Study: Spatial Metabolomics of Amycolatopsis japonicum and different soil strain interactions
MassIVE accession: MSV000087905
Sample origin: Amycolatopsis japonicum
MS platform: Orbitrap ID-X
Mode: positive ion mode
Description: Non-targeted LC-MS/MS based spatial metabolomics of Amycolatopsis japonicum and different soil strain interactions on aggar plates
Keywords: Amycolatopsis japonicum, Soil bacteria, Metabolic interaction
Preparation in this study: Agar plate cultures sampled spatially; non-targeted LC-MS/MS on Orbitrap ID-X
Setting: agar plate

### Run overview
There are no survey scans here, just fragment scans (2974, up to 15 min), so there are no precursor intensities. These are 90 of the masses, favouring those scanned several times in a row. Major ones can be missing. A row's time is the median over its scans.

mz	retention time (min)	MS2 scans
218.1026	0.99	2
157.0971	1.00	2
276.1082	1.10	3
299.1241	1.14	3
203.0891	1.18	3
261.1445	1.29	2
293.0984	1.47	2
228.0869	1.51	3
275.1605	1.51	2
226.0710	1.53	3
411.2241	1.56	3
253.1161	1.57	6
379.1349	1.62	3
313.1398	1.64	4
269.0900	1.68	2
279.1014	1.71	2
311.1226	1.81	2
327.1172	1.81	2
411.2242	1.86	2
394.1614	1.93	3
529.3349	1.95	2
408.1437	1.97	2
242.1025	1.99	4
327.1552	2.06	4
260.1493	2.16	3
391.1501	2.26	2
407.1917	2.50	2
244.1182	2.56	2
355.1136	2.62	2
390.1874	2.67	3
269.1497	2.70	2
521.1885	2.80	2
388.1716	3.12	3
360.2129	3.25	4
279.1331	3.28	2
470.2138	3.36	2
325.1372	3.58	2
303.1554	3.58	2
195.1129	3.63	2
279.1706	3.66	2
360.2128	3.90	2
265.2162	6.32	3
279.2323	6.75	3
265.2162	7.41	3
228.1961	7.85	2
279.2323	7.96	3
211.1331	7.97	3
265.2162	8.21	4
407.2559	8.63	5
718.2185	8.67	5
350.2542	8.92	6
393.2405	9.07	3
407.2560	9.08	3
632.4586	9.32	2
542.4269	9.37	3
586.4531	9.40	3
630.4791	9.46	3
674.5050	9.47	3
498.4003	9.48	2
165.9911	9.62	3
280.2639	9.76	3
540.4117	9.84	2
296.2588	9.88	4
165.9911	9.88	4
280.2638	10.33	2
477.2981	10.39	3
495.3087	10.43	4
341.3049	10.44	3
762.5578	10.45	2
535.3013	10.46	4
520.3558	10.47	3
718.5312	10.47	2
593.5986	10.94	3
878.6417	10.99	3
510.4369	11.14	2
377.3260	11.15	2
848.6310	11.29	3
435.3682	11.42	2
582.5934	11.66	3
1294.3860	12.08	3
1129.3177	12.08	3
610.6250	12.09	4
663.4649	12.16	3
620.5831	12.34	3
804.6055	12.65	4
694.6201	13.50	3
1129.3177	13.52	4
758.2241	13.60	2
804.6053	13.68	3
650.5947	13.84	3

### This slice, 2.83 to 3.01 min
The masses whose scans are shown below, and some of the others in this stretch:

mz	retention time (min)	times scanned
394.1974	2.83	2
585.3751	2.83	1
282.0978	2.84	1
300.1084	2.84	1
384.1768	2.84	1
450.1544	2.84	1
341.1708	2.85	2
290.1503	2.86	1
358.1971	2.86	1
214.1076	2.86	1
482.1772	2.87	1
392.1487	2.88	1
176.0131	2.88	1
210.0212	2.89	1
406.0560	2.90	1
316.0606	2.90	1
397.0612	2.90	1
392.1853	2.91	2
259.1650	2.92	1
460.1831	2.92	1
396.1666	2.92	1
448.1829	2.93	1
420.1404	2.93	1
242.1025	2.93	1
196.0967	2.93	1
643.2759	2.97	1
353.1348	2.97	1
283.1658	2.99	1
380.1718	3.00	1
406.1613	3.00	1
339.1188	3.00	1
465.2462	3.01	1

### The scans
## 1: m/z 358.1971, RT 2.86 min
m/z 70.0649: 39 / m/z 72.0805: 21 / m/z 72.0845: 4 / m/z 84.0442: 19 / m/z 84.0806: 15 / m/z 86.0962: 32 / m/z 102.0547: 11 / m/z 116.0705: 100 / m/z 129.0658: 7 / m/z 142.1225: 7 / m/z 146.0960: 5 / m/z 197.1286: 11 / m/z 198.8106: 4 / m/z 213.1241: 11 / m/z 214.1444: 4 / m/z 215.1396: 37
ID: Likely formula C16H27N3O6 ([M+H]+, ion C16H28N3O6+). (p = 0.94). Class: Carboxylic acids and derivatives.
Chance of each structure for C16H27N3O6 [M+H]+:
- 0.09 Glu-Leu-Pro, CC(C)CC(NC(=O)C(N)CCC(=O)O)C(=O)N1CCCC1C(=O)O
- 0.05 Ile-Glu-Pro, CCC(C)C(N)C(=O)NC(CCC(=O)O)C(=O)N1CCCC1C(=O)O
- 0.04 Leu-Glu-Pro, CC(C)CC(N)C(=O)NC(CCC(=O)O)C(=O)N1CCCC1C(=O)O
- 0.03 Glu-Ile-Pro, CCC(C)C(NC(=O)C(N)CCC(=O)O)C(=O)N1CCCC1C(=O)O
- 0.79 not listed
Assigned peaks:
- 215.1396 C10H19N2O3+
- 214.1444 C11H20NO3+
- 197.1286 C10H17N2O2+
- 146.0960 C10H12N+
- 142.1225 C8H16NO+
- 129.0658 C5H9N2O2+
- 116.0705 C5H10NO2+
- 102.0547 C4H8NO2+
- 86.0962 C5H12N+
- 84.0806 C5H10N+
- 84.0442 C4H6NO+
- 72.0805 C4H10N+
- 70.0649 C4H8N+

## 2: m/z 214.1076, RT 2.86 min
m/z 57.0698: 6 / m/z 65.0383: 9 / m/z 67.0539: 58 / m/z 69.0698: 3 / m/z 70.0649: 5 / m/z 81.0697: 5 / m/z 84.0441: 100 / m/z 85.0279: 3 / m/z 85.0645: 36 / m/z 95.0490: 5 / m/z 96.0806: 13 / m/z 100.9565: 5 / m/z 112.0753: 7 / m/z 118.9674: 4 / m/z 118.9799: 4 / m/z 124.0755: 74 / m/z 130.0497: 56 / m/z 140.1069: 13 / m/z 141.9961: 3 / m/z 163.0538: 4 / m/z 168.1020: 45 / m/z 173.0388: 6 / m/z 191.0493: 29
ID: Likely formula C10H15NO4 ([M+H]+, ion C10H16NO4+). (p = 0.95).
Assigned peaks:
- 168.1020 C9H14NO2+ (loss of CH2O2)
- 140.1069 C8H14NO+ (loss of C2H2O3)
- 130.0497 C5H8NO3+ (loss of C5H8O)
- 124.0755 C7H10NO+ (loss of C3H6O3)
- 112.0753 C6H10NO+
- 96.0806 C6H10N+
- 95.0490 C6H7O+
- 85.0645 C5H9O+
- 84.0441 C4H6NO+
- 81.0697 C6H9+
- 70.0649 C4H8N+
- 67.0539 C5H7+
- 65.0383 C5H5+
- 57.0698 C4H9+

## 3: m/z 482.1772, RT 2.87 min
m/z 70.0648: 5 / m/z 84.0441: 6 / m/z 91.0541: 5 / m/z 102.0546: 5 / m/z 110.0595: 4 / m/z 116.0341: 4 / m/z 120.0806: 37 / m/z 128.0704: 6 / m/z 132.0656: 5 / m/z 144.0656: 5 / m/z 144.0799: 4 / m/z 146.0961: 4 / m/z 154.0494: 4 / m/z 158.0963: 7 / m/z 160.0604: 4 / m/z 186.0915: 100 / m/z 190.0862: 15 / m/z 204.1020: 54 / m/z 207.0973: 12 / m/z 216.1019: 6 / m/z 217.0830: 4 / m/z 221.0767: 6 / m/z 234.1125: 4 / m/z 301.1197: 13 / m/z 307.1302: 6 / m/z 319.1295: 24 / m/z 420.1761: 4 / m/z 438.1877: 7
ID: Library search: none. Ranked ion formulas (unconfirmed): C21H28N3O10+, score 0.42. Fragments with one fitting formula: 158.0963 C11H12N+, 144.0656 C6H10NO3+, 128.0704 C6H10NO2+, 120.0806 C8H10N+, 102.0546 C4H8NO2+, 84.0441 C4H6NO+. Possible markers: 120.0806 (phenylalanine immonium).

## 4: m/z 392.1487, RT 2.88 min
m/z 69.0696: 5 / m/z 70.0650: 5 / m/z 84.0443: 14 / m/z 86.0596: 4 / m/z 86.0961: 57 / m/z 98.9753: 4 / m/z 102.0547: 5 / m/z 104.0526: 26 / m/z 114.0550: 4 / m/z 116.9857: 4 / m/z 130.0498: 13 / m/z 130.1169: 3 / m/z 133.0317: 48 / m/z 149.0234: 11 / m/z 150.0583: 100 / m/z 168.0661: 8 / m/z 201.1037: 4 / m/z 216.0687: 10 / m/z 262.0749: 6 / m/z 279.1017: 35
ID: Likely formula C15H25N3O7S ([M+H]+, ion C15H26N3O7S+). (p = 0.95). Class: Carboxylic acids and derivatives.
Chance of each structure for C15H25N3O7S [M+H]+:
- 0.16 CSCCC(NC(=O)CCC(NC(=O)C(C)NC(C)=O)C(=O)O)C(=O)O (in silico)
- 0.84 not listed
Assigned peaks:
- 279.1017 C10H19N2O5S+
- 262.0749 C10H16NO5S+
- 216.0687 C9H14NO3S+
- 168.0661 C8H10NO3+
- 150.0583 C5H12NO2S+
- 149.0234 C8H5O3+
- 133.0317 C5H9O2S+
- 130.0498 C5H8NO3+
- 104.0526 C4H10NS+
- 102.0547 C4H8NO2+
- 98.9753 H3O4S+
- 86.0961 C5H12N+
- 86.0596 C4H8NO+
- 84.0443 C4H6NO+
- 70.0650 C4H8N+
- 69.0696 C5H9+

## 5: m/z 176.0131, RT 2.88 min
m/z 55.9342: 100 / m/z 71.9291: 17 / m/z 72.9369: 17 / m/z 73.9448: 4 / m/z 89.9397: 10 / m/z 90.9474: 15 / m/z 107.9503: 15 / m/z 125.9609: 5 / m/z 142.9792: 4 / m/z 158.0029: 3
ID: Reads as inorganic or metal-containing ion. (p = 0.80)

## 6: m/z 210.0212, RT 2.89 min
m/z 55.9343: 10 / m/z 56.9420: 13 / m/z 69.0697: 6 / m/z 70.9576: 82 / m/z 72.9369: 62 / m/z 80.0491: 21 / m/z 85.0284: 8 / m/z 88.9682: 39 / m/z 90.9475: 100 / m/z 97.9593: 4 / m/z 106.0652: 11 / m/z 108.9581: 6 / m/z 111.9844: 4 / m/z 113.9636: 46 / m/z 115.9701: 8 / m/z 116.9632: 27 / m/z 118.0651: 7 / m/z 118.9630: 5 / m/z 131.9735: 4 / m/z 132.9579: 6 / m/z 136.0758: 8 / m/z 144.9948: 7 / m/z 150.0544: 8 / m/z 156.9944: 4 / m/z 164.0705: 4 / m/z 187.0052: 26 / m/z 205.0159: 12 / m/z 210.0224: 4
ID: Reads as inorganic or metal-containing ion. (p = 0.80)

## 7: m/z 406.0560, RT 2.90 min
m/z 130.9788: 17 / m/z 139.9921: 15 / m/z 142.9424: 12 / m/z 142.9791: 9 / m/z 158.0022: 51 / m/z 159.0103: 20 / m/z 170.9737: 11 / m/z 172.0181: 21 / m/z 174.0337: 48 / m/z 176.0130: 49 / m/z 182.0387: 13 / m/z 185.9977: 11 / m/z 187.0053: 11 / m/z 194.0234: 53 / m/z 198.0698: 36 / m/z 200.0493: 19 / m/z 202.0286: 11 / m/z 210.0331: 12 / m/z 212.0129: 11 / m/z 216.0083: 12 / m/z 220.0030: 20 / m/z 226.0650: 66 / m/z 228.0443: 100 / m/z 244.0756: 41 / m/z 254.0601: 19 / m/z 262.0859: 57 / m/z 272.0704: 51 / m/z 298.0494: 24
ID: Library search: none. Ranked ion formulas (unconfirmed): C13H16N3O10S+, score 0.31.

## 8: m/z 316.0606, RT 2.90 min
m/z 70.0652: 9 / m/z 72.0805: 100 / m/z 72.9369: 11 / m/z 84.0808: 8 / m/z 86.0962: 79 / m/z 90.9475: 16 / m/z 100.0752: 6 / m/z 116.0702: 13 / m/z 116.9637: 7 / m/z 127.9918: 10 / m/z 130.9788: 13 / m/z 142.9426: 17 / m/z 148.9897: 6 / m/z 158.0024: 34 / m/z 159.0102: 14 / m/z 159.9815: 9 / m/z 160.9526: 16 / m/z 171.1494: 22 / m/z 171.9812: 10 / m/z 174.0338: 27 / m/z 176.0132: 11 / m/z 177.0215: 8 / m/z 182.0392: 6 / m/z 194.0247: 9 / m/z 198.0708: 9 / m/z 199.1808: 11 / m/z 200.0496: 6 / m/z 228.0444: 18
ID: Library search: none. Formula: undetermined. Fragments with one fitting formula: 116.0702 C5H10NO2+, 86.0962 C5H12N+, 84.0808 C5H10N+, 72.0805 C4H10N+, 70.0652 C4H8N+. Possible markers: 86.0962 (leucine or isoleucine immonium).

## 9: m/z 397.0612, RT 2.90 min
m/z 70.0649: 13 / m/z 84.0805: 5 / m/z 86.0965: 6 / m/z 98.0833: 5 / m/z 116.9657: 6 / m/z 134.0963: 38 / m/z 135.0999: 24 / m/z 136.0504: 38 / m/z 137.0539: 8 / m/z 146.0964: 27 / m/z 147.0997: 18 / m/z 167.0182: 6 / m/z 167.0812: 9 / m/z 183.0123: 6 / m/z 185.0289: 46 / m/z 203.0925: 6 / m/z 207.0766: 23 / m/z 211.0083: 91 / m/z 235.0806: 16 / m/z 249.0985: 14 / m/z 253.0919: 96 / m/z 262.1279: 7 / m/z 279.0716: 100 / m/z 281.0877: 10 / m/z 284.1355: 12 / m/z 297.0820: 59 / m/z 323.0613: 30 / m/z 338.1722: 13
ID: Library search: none. Formula: undetermined. Fragments with one fitting formula: 167.0812 C8H11N2O2+, 146.0964 C10H12N+, 134.0963 C9H12N+, 86.0965 C5H12N+, 70.0649 C4H8N+.

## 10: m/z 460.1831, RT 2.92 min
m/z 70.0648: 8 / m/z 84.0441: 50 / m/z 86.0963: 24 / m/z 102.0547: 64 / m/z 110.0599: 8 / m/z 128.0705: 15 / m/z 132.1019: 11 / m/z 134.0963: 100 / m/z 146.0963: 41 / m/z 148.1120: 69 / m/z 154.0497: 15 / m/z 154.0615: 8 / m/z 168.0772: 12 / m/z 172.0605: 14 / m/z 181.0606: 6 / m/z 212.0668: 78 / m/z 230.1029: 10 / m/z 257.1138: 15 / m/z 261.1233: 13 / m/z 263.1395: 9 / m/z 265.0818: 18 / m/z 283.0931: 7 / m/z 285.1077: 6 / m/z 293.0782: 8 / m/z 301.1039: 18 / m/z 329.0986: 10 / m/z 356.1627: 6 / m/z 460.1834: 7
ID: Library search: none. Formula: undetermined. Fragments with one fitting formula: 154.0497 C7H8NO3+, 148.1120 C10H14N+, 146.0963 C10H12N+, 134.0963 C9H12N+, 132.1019 C6H14NO2+, 128.0705 C6H10NO2+, 110.0599 C6H8NO+, 102.0547 C4H8NO2+, 86.0963 C5H12N+, 84.0441 C4H6NO+, 70.0648 C4H8N+. Possible markers: 86.0963 (leucine or isoleucine immonium), 84.0441 (glutamate or glutamine fragment).

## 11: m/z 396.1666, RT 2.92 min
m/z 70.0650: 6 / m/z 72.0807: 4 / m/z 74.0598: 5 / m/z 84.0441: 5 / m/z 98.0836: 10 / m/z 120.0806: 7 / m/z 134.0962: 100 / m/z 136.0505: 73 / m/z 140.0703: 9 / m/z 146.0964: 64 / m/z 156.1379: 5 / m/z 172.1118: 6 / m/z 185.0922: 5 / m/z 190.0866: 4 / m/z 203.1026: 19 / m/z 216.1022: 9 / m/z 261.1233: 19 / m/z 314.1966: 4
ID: Likely formula C20H21N5O4 ([M+H]+, ion C20H22N5O4+). (p = 0.80).
Assigned peaks:
- 261.1233 C14H17N2O3+
- 216.1022 C13H14NO2+
- 203.1026 C8H15N2O4+
- 190.0866 C11H12NO2+
- 185.0922 C8H13N2O3+
- 172.1118 C12H14N+
- 146.0964 C10H12N+
- 140.0703 C7H10NO2+
- 136.0505 C6H6N3O+
- 134.0962 C9H12N+
- 120.0806 C8H10N+
- 84.0441 C4H6NO+
- 74.0598 C3H8NO+
- 70.0650 C4H8N+

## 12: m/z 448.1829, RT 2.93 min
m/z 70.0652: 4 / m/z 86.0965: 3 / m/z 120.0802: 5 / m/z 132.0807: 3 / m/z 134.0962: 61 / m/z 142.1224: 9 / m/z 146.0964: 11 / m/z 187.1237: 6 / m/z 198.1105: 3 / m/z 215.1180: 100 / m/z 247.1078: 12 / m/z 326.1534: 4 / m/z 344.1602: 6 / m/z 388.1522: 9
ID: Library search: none. Formula: undetermined. Fragments with one fitting formula: 146.0964 C10H12N+, 142.1224 C8H16NO+, 134.0962 C9H12N+.

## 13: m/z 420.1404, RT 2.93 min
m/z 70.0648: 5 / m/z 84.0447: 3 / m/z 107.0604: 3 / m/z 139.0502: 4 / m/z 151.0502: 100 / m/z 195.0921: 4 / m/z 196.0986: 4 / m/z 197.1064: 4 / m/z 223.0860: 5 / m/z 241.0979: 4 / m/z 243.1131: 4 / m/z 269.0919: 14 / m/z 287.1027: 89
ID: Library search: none. Ranked ion formulas (unconfirmed): C19H22N3O8+, score 0.89. The first would be C19H21N3O8 as [M+H]+. If C19H22N3O8+: assigned ions: 287.1027 C15H15N2O4+, 269.0919 C15H13N2O3+, 241.0979 C14H13N2O2+, 223.0860 C14H11N2O+, 197.1064 C13H13N2+, 195.0921 C13H11N2+, 151.0502 C7H7N2O2+, 139.0502 C6H7N2O2+, 70.0648 C4H8N+.

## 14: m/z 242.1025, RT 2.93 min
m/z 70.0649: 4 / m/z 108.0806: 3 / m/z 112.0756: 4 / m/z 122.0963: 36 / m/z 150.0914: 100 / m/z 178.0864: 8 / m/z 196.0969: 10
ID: Likely formula C11H15NO5 ([M+H]+, ion C11H16NO5+). (p = 0.91). Class: Carboxylic acids and derivatives.
Chance of each structure for C11H15NO5 [M+H]+:
- 0.14 2-(4-ethenyl-2-oxopyrrolidin-1-yl)pentanedioic acid, C=CC1CC(=O)N(C(CCC(=O)O)C(=O)O)C1
- 0.06 O=C(O)C1CCC(=O)N1C1(C(=O)O)CCCC1 (in silico)
- 0.80 not listed
Assigned peaks:
- 196.0969 C10H14NO3+ (loss of CH2O2)
- 178.0864 C10H12NO2+ (loss of CH2O2 + H2O)
- 150.0914 C9H12NO+ (loss of C2H4O4)
- 122.0963 C8H12N+
- 112.0756 C6H10NO+
- 70.0649 C4H8N+

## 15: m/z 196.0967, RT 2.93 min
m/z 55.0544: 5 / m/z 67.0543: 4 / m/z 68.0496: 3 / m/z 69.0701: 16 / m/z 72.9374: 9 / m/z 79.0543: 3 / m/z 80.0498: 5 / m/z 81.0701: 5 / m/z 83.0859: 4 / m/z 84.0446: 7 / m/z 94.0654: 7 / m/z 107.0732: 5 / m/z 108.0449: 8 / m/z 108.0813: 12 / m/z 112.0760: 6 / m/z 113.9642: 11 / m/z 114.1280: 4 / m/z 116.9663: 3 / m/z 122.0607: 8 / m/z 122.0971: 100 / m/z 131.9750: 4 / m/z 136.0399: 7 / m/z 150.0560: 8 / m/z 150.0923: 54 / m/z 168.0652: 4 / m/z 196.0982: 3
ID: Elutes with scan 2, and together they fit one molecule, C10H15NO4, as [M+H]+ there and [M+H-H2O]+ here. That would make the ion C10H14NO3+.
Assigned peaks:
- 196.0982 C10H14NO3+ (precursor)
- 136.0399 C7H6NO2+ (loss of C3H8O)
- 122.0971 C8H12N+ (loss of C2H2O3)
- 122.0607 C7H8NO+ (loss of C3H6O2)
- 112.0760 C6H10NO+ (loss of C4H4O2)
- 108.0813 C7H10N+ (loss of C3H4O3)
- 108.0449 C6H6NO+ (loss of C4H8O2)
- 94.0654 C6H8N+
- 84.0446 C4H6NO+
- 83.0859 C6H11+
- 81.0701 C6H9+
- 80.0498 C5H6N+
- 69.0701 C5H9+
- 67.0543 C5H7+
- 55.0544 C4H7+

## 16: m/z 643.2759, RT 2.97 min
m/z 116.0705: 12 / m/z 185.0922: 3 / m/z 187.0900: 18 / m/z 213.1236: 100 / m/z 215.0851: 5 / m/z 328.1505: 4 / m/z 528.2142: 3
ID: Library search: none. Formula: undetermined. Fragments with one fitting formula: 116.0705 C5H10NO2+.

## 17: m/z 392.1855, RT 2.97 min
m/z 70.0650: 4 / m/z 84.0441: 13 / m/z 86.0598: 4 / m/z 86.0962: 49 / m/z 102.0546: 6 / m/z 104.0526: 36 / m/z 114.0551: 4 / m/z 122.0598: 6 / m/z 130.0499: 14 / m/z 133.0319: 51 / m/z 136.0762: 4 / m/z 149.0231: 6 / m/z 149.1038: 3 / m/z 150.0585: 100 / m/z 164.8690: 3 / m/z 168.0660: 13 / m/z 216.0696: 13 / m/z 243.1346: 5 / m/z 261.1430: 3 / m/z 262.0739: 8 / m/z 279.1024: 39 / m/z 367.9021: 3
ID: Likely formula C16H29N3O6S ([M+H]+, ion C16H30N3O6S+). (p = 1.00).
Chance of each structure for C16H29N3O6S [M+H]+:
- 0.08 CCC(C)C(N)C(=O)NC(CCC(=O)NC(CCSC)C(=O)O)C(=O)O (in silico)
- 0.06 CSCCC(NC(=O)CCC(NC(=O)C(N)CC(C)C)C(=O)O)C(=O)O (in silico)
- 0.86 not listed
Assigned peaks:
- 279.1024 C13H17N3O2S+•
- 262.0739 C10H16NO5S+
- 243.1346 C11H19N2O4+
- 216.0696 C9H14NO3S+
- 168.0660 C8H10NO3+
- 150.0585 C5H12NO2S+
- 149.0231 C8H5O3+
- 133.0319 C5H9O2S+
- 130.0499 C5H8NO3+
- 122.0598 C7H8NO+
- 104.0526 C4H10NS+
- 102.0546 C4H8NO2+
- 86.0962 C5H12N+
- 86.0598 C4H8NO+
- 84.0441 C4H6NO+
- 70.0650 C4H8N+

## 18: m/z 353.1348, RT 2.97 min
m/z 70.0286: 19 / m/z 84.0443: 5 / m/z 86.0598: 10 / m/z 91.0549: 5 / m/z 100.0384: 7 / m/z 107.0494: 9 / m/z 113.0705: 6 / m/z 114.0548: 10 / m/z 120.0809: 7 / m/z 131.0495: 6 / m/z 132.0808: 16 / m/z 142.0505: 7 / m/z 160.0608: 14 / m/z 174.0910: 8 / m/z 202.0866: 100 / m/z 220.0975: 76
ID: Tentative composition C16H21N2O7+. (p = 0.60).
Assigned peaks:
- 220.0975 C12H14NO3+
- 202.0866 C12H12NO2+
- 174.0910 C11H12NO+
- 160.0608 C6H10NO4+
- 142.0505 C6H8NO3+
- 132.0808 C9H10N+
- 131.0495 C9H7O+
- 120.0809 C8H10N+
- 114.0548 C5H8NO2+
- 113.0705 C5H9N2O+
- 107.0494 C7H7O+
- 100.0384 C4H6NO2+
- 91.0549 C7H7+
- 86.0598 C4H8NO+
- 84.0443 C4H6NO+
- 70.0286 C3H4NO+

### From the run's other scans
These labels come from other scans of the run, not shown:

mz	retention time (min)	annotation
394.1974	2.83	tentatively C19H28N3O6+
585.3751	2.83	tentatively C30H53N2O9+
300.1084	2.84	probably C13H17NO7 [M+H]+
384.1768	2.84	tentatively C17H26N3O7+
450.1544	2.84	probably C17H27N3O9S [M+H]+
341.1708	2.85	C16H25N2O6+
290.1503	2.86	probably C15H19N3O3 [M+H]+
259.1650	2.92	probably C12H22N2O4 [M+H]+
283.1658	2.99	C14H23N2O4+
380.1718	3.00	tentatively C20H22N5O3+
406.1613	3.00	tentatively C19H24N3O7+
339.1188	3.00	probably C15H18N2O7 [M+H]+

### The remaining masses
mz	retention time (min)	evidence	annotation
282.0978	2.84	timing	probably [M+H-H2O]+ of the molecule that gives 300.1084 (C13H17NO7)
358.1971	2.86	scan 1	probably C16H27N3O6 [M+H]+
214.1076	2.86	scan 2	probably C10H15NO4 [M+H]+
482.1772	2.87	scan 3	unlabelled
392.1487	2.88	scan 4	probably C15H25N3O7S [M+H]+
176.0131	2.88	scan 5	probably an inorganic or metal-containing ion
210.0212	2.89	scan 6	probably an inorganic or metal-containing ion
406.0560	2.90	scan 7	unlabelled
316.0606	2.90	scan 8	unlabelled
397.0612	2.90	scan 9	unlabelled
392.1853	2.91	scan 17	probably C16H29N3O6S [M+H]+
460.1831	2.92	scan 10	unlabelled
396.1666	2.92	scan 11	probably C20H21N5O4 [M+H]+
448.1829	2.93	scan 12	unlabelled
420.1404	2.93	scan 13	unlabelled
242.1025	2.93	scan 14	probably C11H15NO5 [M+H]+
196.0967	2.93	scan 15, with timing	probably [M+H-H2O]+ of the molecule that gives 214.1076 (C10H15NO4)
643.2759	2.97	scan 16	unlabelled
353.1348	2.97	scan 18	tentatively C16H21N2O7+
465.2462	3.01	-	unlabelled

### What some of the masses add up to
- At 2.84 min, 2 masses probably come from one molecule, C13H17NO7: 300.1084 [M+H]+ and 282.0978 [M+H-H2O]+.
- At 2.86 min, 2 masses probably come from one molecule, C10H15NO4: 214.1076 [M+H]+ and 196.0967 [M+H-H2O]+.